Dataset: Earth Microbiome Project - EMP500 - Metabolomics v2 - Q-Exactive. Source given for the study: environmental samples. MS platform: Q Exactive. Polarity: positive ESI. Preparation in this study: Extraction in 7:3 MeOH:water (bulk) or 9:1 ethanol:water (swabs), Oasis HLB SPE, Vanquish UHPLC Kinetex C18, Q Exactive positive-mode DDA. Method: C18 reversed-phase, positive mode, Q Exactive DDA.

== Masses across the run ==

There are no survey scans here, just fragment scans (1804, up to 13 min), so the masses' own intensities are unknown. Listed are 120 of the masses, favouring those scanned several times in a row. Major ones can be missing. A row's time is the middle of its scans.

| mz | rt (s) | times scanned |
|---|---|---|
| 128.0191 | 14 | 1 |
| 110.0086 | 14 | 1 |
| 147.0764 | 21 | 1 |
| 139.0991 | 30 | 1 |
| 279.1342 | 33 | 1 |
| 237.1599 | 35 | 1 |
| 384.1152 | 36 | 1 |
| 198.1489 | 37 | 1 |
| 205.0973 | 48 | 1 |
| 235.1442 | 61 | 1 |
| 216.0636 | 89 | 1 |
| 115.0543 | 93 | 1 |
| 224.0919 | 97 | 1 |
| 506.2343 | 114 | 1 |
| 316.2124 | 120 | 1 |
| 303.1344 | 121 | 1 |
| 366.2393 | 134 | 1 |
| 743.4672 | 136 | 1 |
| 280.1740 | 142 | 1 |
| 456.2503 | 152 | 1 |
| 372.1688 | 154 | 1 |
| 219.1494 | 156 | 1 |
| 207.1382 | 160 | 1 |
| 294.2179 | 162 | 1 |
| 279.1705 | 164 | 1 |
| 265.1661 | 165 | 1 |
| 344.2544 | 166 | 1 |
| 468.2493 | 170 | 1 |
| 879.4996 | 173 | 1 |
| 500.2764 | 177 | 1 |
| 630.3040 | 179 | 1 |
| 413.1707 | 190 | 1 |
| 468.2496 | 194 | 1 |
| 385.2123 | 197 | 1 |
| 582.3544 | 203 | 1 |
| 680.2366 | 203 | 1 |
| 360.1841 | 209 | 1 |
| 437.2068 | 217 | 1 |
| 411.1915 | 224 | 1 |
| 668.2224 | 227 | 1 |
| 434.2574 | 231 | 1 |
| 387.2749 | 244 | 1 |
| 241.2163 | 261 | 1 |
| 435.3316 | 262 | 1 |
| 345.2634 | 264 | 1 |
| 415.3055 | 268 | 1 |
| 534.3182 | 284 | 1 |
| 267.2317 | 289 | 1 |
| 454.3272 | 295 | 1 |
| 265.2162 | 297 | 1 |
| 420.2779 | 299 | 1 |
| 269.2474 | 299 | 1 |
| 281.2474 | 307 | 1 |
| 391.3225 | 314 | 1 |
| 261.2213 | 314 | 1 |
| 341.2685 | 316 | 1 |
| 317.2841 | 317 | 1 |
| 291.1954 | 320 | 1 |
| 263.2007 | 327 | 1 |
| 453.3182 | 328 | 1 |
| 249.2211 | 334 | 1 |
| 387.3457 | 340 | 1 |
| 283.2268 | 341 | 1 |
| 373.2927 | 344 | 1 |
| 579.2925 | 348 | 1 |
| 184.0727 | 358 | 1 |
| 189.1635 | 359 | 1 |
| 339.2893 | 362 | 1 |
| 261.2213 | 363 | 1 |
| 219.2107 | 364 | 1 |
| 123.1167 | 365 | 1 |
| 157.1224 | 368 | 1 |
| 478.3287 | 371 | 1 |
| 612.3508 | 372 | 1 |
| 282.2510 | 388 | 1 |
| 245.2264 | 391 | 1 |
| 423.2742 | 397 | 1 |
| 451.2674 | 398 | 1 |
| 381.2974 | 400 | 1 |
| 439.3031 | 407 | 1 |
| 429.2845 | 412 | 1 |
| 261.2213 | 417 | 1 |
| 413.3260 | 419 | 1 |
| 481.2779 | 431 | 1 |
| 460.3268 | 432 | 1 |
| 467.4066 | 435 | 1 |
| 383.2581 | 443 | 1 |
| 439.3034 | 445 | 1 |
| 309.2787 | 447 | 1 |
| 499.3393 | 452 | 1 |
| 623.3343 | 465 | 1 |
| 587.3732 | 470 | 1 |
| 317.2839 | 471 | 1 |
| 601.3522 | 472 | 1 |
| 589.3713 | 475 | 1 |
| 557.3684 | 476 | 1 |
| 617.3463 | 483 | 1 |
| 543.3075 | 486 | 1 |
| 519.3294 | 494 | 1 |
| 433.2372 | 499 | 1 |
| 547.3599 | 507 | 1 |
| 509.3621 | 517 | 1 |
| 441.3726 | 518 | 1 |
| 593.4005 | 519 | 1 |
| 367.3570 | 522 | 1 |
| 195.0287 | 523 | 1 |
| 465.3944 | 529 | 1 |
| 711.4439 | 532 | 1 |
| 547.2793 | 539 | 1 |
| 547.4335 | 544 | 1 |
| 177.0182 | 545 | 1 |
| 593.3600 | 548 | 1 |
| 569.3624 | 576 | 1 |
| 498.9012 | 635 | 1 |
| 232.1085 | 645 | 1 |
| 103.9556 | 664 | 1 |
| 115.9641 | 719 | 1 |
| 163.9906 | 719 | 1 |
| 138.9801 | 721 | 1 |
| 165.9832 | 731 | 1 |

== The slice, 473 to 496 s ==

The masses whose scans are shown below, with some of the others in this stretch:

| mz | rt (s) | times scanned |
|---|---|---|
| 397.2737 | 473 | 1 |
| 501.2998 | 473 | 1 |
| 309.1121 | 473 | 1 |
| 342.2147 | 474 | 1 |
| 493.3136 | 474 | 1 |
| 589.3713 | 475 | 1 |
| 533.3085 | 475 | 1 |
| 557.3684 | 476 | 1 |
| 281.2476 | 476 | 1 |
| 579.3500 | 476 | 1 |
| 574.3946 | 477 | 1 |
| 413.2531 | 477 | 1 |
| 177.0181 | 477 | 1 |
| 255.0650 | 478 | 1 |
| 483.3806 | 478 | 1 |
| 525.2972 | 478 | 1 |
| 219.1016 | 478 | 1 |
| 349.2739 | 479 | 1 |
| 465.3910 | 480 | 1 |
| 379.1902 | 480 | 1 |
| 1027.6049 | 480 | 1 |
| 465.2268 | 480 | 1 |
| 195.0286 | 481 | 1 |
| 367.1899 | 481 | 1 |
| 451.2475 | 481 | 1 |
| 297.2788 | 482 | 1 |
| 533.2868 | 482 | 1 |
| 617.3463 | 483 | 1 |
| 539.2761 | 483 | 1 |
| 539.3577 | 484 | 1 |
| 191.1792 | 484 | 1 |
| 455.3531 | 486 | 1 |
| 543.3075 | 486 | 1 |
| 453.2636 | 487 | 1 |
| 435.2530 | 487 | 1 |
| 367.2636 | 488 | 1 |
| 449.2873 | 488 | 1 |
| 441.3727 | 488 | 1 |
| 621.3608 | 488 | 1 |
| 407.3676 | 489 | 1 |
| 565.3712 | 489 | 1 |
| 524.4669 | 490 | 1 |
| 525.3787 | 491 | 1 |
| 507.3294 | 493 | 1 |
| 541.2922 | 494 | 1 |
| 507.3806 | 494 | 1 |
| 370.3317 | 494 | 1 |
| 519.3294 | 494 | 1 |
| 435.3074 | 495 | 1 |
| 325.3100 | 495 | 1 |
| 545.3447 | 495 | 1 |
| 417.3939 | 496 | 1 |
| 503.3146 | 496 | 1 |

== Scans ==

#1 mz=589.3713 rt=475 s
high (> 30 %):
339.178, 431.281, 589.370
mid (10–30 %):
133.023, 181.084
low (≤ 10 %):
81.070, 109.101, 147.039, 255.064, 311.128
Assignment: Ion formula probably C32H54NaO8+. Estimated probability 0.66.
Fragment ions:
589.370 C32H54NaO8+ precursor
431.281 C26H39O5+
339.178 C16H28NaO6+
311.128 C19H19O4+
255.064 C15H11O4+
181.084 C8H14NaO3+
109.101 C8H13+
81.070 C6H9+

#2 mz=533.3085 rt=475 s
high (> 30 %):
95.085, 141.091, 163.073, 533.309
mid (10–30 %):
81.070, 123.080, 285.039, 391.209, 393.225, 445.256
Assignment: Ion C28H46NaO8+, likely [M+Na]+ of C28H46O8; structure open. Estimated probability 0.91.
Fragment ions:
533.309 C28H46NaO8+ precursor
445.256 C24H38NaO6+ (C4H8O2 lost)
393.225 C20H34NaO6+ (C8H12O2 lost)
391.209 C20H32NaO6+ (C8H14O2 lost)
163.073 C8H12NaO2+
141.091 C8H13O2+
123.080 C8H11O+
95.085 C7H11+
81.070 C6H9+

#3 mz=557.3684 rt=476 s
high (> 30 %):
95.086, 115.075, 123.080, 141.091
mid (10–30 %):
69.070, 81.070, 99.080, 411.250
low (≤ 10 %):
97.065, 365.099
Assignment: Tentative formulas, best first: C30H53O9+ 0.75. The first would be C30H52O9 as [M+H]+. If C30H53O9+: fragment formulas: 141.091 C8H13O2+, 123.080 C8H11O+, 115.075 C6H11O2+, 99.080 C6H11O+, 97.065 C6H9O+, 95.086 C7H11+, 81.070 C6H9+, 69.070 C5H9+. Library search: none.

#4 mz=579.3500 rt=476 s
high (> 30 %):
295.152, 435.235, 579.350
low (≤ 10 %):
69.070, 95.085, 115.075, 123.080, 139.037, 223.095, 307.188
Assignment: Ion C30H52NaO9+, likely [M+Na]+ of C30H52O9; structure open. This ion alone may not settle the call. Estimated probability 0.74.
Fragment ions:
579.350 C30H52NaO9+ precursor
435.235 C22H36NaO7+ (C8H16O2 lost)
307.188 C16H28NaO4+
295.152 C14H24NaO5+
223.095 C10H16NaO4+
139.037 C5H8NaO3+
123.080 C8H11O+
115.075 C6H11O2+
95.085 C7H11+
69.070 C5H9+

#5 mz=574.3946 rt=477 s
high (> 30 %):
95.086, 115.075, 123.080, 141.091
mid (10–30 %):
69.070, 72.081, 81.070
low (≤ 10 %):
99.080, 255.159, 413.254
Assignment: Appears at about the same time as scan 4, and the two masses fit one molecule, C30H52O9, as [M+Na]+ there and [M+NH4]+ here. So this ion is probably C30H56NO9+.
Fragment ions:
413.254 C22H37O7+ (C8H19NO2 lost)
255.159 C14H23O4+
141.091 C8H13O2+
123.080 C8H11O+
115.075 C6H11O2+
99.080 C6H11O+
95.086 C7H11+
81.070 C6H9+
69.070 C5H9+

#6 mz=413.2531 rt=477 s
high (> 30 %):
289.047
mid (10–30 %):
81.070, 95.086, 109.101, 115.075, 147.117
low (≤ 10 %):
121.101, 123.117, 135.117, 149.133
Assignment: Fragments with one fitting formula: 149.133 C11H17+, 147.117 C11H15+, 123.117 C9H15+, 115.075 C6H11O2+, 109.101 C8H13+, 95.086 C7H11+, 81.070 C6H9+. No formula scored well. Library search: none.

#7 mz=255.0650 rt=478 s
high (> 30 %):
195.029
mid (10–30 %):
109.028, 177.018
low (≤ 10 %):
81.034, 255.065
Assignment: Ion formula probably C15H11O4+. Possibly formed in the source. Much of the strong signal is not assigned to this ion.

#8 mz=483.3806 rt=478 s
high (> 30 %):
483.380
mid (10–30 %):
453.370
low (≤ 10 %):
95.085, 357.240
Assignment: Ion formula probably C30H52NaO3+. Estimated probability 0.72.
Fragment ions:
483.380 C30H52NaO3+ precursor
453.370 C29H50NaO2+ (CH2O lost)
357.240 C21H34NaO3+ (C9H18 lost)

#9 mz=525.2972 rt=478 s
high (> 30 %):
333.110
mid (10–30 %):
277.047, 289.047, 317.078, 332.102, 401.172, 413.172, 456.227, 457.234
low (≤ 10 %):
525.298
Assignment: Ion C33H42NaO4+, likely [M+Na]+ of C33H42O4; structure open. Estimated probability 0.86.
Fragment ions:
525.298 C33H42NaO4+ precursor
457.234 C28H34NaO4+ (C5H8 lost)
456.227 C28H33NaO4+•
413.172 C25H26NaO4+ (C8H16 lost)
401.172 C24H26NaO4+ (C9H16 lost)
333.110 C19H18NaO4+ (C14H24 lost)
332.102 C19H17NaO4+•
317.078 C18H14NaO4+
289.047 C16H10NaO4+
277.047 C15H10NaO4+

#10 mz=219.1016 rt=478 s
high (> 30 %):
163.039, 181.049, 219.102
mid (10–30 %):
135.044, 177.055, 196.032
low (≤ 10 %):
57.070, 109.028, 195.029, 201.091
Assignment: Ion formula C13H15O3+; adduct and structure open. Estimated probability 1.00.
Fragment ions:
219.102 C13H15O3+ precursor
201.091 C13H13O2+ (H2O lost)
177.055 C10H9O3+ (C3H6 lost)
163.039 C9H7O3+ (C4H8 lost)
135.044 C8H7O2+ (C5H8O lost)
109.028 C6H5O2+ (C7H10O lost)
57.070 C4H9+ (C9H6O3 lost)

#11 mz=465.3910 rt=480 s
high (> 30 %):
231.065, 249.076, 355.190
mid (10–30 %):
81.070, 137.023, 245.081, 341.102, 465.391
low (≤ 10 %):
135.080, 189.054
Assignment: Fragments with one fitting formula: 135.080 C9H11O+, 81.070 C6H9+. No formula scored well. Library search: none.

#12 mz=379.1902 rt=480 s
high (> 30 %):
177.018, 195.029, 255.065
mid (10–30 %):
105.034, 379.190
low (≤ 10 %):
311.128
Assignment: Ion formula probably C24H27O4+. Estimated probability 0.51.
Fragment ions:
379.190 C24H27O4+ precursor
255.065 C15H11O4+ (C9H16 lost)
177.018 C9H5O4+
105.034 C7H5O+

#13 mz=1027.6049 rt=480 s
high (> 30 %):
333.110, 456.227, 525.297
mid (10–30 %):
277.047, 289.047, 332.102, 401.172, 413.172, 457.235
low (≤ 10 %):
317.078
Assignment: Ion formula probably C66H84NaO8+. This ion alone may not settle the call. Estimated probability 0.65.
Fragment ions:
457.235 C28H34NaO4+
456.227 C28H33NaO4+•
413.172 C25H26NaO4+
401.172 C24H26NaO4+
333.110 C19H18NaO4+
332.102 C19H17NaO4+•
317.078 C18H14NaO4+
289.047 C16H10NaO4+
277.047 C15H10NaO4+

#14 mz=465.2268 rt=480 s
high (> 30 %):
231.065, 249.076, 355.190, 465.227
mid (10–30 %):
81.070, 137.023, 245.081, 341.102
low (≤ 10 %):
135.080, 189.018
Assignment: Ion C28H33O6+, likely [M+H]+ of C28H32O6; structure open. Estimated probability 0.72.
Fragment ions:
465.227 C28H33O6+ precursor
355.190 C22H27O4+ (C6H6O2 lost)
341.102 C19H17O6+ (C9H16 lost)
249.076 C13H13O5+
245.081 C14H13O4+
231.065 C13H11O4+
137.023 C7H5O3+
135.080 C9H11O+
81.070 C6H9+

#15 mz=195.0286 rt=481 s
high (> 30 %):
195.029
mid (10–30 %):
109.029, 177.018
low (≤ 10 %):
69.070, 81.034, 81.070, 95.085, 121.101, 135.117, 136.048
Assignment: Ion formula C9H7O5+; adduct and structure open.

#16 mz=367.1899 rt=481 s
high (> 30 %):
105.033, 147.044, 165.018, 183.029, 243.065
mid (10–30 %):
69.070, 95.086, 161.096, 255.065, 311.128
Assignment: Ion C23H27O4+, likely [M+H]+ of C23H26O4; structure open. Estimated probability 0.79.
Fragment ions:
311.128 C19H19O4+ (C4H8 lost)
255.065 C15H11O4+ (C8H16 lost)
243.065 C14H11O4+ (C9H16 lost)
165.018 C8H5O4+
161.096 C11H13O+
147.044 C9H7O2+
105.033 C7H5O+
95.086 C7H11+
69.070 C5H9+
Structure candidates for C23H26O4 [M+H]+, most likely first:
CC1(C)CCCC2(C)Oc3c(c(O)cc(O)c3C(=O)c3ccccc3)CC12 17%
3-geranyl-2,4,6-trihydroxybenzophenone, CC(C)=CCCC(C)=CCc1c(O)cc(O)c(C(=O)c2ccccc2)c1O 13%
CC(C)=CCCC1(C)CCc2c(cc(O)c(C(=O)c3ccccc3)c2O)O1 9%
not listed 61%

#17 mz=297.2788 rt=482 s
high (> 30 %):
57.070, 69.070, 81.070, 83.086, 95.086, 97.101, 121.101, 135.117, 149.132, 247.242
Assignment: Tentatively the lipid FA 18:1 methyl ester (C19H36O2, [M+H]+). Estimated probability 0.65.
Fragment ions:
247.242 C18H31+
149.132 C11H17+
97.101 C7H13+
95.086 C7H11+
83.086 C6H11+
81.070 C6H9+
69.070 C5H9+
57.070 C4H9+

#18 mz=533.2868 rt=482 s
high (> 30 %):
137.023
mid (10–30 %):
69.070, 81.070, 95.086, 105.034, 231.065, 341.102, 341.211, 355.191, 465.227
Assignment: Fragments with one fitting formula: 95.086 C7H11+, 81.070 C6H9+, 69.070 C5H9+. Tentative formulas, best first: C31H42NaO6+ 0.12. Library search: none.

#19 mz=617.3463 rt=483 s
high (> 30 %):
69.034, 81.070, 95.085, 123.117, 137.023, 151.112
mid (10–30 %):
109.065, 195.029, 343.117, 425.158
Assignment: Ion formula probably C38H49O7+. Estimated probability 0.76. Likely class: Prenol lipids.
Fragment ions:
343.117 C19H19O6+
195.029 C9H7O5+
151.112 C10H15O+
137.023 C7H5O3+
123.117 C9H15+
109.065 C7H9O+
95.085 C7H11+
81.070 C6H9+
69.034 C4H5O+

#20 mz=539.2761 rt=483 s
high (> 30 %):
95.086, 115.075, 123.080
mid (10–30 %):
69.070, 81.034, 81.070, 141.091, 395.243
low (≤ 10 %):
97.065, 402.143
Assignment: Fragments with one fitting formula: 141.091 C8H13O2+, 123.080 C8H11O+, 115.075 C6H11O2+, 97.065 C6H9O+, 95.086 C7H11+, 81.070 C6H9+, 81.034 C5H5O+, 69.070 C5H9+. Tentative formulas, best first: C28H44O8P+ 0.26; C30H39N2O7+ 0.12. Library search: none.

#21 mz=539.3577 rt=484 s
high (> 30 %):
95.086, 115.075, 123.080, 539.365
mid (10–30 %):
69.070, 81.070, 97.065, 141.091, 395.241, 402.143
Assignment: Ion formula probably C30H51O8+. Estimated probability 0.78.
Fragment ions:
141.091 C8H13O2+
123.080 C8H11O+
115.075 C6H11O2+
97.065 C6H9O+
95.086 C7H11+
81.070 C6H9+
69.070 C5H9+

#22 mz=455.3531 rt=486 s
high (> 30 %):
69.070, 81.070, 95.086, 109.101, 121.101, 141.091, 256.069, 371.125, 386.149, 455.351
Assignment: Ion formula probably C30H47O3+. Estimated probability 0.88. Likely class: Prenol lipids.
Fragment ions:
455.351 C30H47O3+ precursor
141.091 C8H13O2+
109.101 C8H13+
95.086 C7H11+
81.070 C6H9+
69.070 C5H9+

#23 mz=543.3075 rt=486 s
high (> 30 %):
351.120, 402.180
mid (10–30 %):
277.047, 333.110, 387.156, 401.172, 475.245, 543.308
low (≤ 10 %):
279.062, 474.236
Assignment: Neutral losses: C5H8 to 475.245. No formula scored well. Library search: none.

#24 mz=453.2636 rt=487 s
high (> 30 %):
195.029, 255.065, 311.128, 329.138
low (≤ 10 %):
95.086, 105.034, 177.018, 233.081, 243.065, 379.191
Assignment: Ion formula C28H37O5+; adduct and structure open. Estimated probability 0.91. Likely class: Benzene and substituted derivatives.
Fragment ions:
379.191 C24H27O4+ (C4H10O lost)
329.138 C19H21O5+ (C9H16 lost)
311.128 C19H19O4+ (C9H18O lost)
255.065 C15H11O4+ (C13H26O lost)
243.065 C14H11O4+
233.081 C13H13O4+
195.029 C9H7O5+
177.018 C9H5O4+
105.034 C7H5O+
95.086 C7H11+

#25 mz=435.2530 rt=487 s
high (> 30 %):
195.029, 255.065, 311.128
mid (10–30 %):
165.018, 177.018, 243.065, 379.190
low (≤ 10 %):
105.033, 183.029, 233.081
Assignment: Ion C28H35O4+, likely [M+H]+ of C28H34O4; structure open. Estimated probability 0.72. Likely class: Benzene and substituted derivatives.
Fragment ions:
379.190 C24H27O4+ (C4H8 lost)
311.128 C19H19O4+ (C9H16 lost)
255.065 C15H11O4+ (C13H24 lost)
243.065 C14H11O4+ (C14H24 lost)
177.018 C9H5O4+
165.018 C8H5O4+
105.033 C7H5O+

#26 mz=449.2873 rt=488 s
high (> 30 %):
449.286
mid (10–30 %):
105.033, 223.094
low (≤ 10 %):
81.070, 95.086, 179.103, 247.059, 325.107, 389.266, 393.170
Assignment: Ion C24H42NaO6+, likely [M+Na]+ of C24H42O6; structure open. Estimated probability 0.97.
Fragment ions:
449.286 C24H42NaO6+ precursor
389.266 C22H38NaO4+ (C2H4O2 lost)
223.094 C10H16NaO4+
179.103 C9H16NaO2+
105.033 C7H5O+
95.086 C7H11+
81.070 C6H9+

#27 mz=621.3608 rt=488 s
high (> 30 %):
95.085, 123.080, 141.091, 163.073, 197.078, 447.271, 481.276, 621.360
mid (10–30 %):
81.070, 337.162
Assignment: Fragments with one fitting formula: 141.091 C8H13O2+, 123.080 C8H11O+, 95.085 C7H11+, 81.070 C6H9+. Tentative formulas, best first: C32H54NaO10+ 0.21. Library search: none.

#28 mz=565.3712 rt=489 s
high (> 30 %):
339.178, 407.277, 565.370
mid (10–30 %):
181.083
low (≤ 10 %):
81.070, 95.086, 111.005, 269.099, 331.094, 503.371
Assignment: Ion C30H54NaO8+, likely [M+Na]+ of C30H54O8; structure open. Estimated probability 0.90.
Fragment ions:
565.370 C30H54NaO8+ precursor
407.277 C22H40NaO5+ (C8H14O3 lost)
339.178 C16H28NaO6+
269.099 C11H18NaO6+
181.083 C8H14NaO3+

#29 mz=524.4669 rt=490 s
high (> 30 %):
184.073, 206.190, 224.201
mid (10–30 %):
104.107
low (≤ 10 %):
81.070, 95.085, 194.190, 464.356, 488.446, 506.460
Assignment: Fragments with one fitting formula: 104.107 C5H14NO+, 95.085 C7H11+, 81.070 C6H9+. No formula scored well. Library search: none.

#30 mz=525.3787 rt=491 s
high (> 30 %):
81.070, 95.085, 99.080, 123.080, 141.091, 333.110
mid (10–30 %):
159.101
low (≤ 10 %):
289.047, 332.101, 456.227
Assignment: Ion formula probably C30H53O7+. This ion alone may not settle the call. Estimated probability 0.75.
Fragment ions:
159.101 C8H15O3+
141.091 C8H13O2+
123.080 C8H11O+
99.080 C6H11O+
95.085 C7H11+
81.070 C6H9+

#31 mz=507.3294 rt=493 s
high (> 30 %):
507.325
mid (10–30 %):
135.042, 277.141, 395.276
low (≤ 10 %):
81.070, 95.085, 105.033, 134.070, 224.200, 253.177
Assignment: Tentative formulas, best first: C27H48NaO7+ 0.62. The first would be C27H48O7 as [M+Na]+. If C27H48NaO7+: fragment formulas: 395.276 C21H40NaO5+, 277.141 C14H22NaO4+, 253.177 C13H26NaO3+, 135.042 C6H8NaO2+, 105.033 C7H5O+, 95.085 C7H11+, 81.070 C6H9+. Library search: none.

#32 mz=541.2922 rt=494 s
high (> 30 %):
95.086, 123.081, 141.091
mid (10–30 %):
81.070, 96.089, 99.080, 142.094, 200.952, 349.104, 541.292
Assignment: Fragments with one fitting formula: 141.091 C8H13O2+, 123.081 C8H11O+, 99.080 C6H11O+, 95.086 C7H11+, 81.070 C6H9+. Tentative formulas, best first: C30H41N2O7+ 0.21. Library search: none.

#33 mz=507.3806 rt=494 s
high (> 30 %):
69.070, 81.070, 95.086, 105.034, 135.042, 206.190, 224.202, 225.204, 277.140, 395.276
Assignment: Fragments with one fitting formula: 95.086 C7H11+, 81.070 C6H9+, 69.070 C5H9+. No formula scored well. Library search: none.

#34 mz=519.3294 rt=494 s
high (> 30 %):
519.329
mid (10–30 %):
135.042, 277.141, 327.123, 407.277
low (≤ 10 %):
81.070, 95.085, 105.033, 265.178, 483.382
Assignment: Ion formula probably C28H48NaO7+. This ion alone may not settle the call. Estimated probability 0.86.
Fragment ions:
519.329 C28H48NaO7+ precursor
407.277 C22H40NaO5+ (C6H8O2 lost)
277.141 C14H22NaO4+
135.042 C6H8NaO2+
105.033 C7H5O+
95.085 C7H11+
81.070 C6H9+

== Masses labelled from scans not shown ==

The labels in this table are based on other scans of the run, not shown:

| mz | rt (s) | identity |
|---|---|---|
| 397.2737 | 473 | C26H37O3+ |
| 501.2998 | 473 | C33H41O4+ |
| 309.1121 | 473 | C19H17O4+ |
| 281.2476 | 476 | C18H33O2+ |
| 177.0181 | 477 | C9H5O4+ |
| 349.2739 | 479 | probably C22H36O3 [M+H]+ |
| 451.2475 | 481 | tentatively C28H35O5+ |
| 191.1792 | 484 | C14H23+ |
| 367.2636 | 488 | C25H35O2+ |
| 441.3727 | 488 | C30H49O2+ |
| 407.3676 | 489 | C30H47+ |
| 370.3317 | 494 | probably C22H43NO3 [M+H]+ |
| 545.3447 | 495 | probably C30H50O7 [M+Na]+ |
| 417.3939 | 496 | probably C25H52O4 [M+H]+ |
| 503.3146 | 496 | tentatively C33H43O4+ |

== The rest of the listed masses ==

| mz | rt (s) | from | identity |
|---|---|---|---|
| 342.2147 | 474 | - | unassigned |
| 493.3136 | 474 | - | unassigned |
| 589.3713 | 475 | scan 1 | tentatively C32H54NaO8+ |
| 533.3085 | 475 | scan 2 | probably C28H46O8 [M+Na]+ |
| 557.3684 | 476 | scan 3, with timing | probably [M+H]+ of the molecule that gives 574.3946 (C30H52O9) |
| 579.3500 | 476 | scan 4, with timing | probably [M+Na]+ of the molecule that gives 574.3946 (C30H52O9) |
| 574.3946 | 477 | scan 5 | probably C30H52O9 [M+NH4]+ |
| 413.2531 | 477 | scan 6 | unassigned |
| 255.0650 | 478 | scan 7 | tentatively C15H11O4+ (the spectrum may be mixed) |
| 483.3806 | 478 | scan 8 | tentatively C30H52NaO3+ |
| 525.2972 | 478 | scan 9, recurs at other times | probably C33H42O4 [M+Na]+ (perhaps background, or a peak's tail) |
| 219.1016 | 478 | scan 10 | C13H15O3+ |
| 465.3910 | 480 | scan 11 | unassigned |
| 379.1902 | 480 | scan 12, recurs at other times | tentatively C24H27O4+ (perhaps background, or a peak's tail) |
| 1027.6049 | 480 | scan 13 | tentatively C66H84NaO8+ |
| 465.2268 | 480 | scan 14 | probably C28H32O6 [M+H]+ |
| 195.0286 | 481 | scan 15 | probably C9H7O5+ |
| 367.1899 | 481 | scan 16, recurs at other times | probably C23H26O4 [M+H]+ (perhaps background, or a peak's tail) |
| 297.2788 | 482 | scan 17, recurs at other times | tentatively FA 18:1 methyl ester, C19H36O2 [M+H]+ (perhaps background, or a peak's tail) |
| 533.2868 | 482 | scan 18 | unassigned |
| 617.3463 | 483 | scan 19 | tentatively C38H49O7+ |
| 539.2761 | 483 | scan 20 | unassigned |
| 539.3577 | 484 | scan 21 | tentatively C30H51O8+ |
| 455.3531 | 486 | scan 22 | tentatively C30H47O3+ |
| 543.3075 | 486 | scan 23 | unassigned |
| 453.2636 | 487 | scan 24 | C28H37O5+ |
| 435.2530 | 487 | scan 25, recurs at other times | probably C28H34O4 [M+H]+ (perhaps background, or a peak's tail) |
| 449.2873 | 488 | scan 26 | probably C24H42O6 [M+Na]+ |
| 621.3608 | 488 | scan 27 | unassigned |
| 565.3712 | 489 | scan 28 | probably C30H54O8 [M+Na]+ |
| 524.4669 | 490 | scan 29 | unassigned |
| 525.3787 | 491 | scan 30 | tentatively C30H53O7+ |
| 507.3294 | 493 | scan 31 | unassigned |
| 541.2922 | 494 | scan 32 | unassigned |
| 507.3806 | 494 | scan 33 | unassigned |
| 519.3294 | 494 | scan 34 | tentatively C28H48NaO7+ |
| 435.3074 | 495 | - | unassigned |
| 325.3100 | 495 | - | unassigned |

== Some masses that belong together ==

- At 477 s, 3 masses probably come from one molecule, C30H52O9: 574.3946 [M+NH4]+, 557.3684 [M+H]+ and 579.3500 [M+Na]+.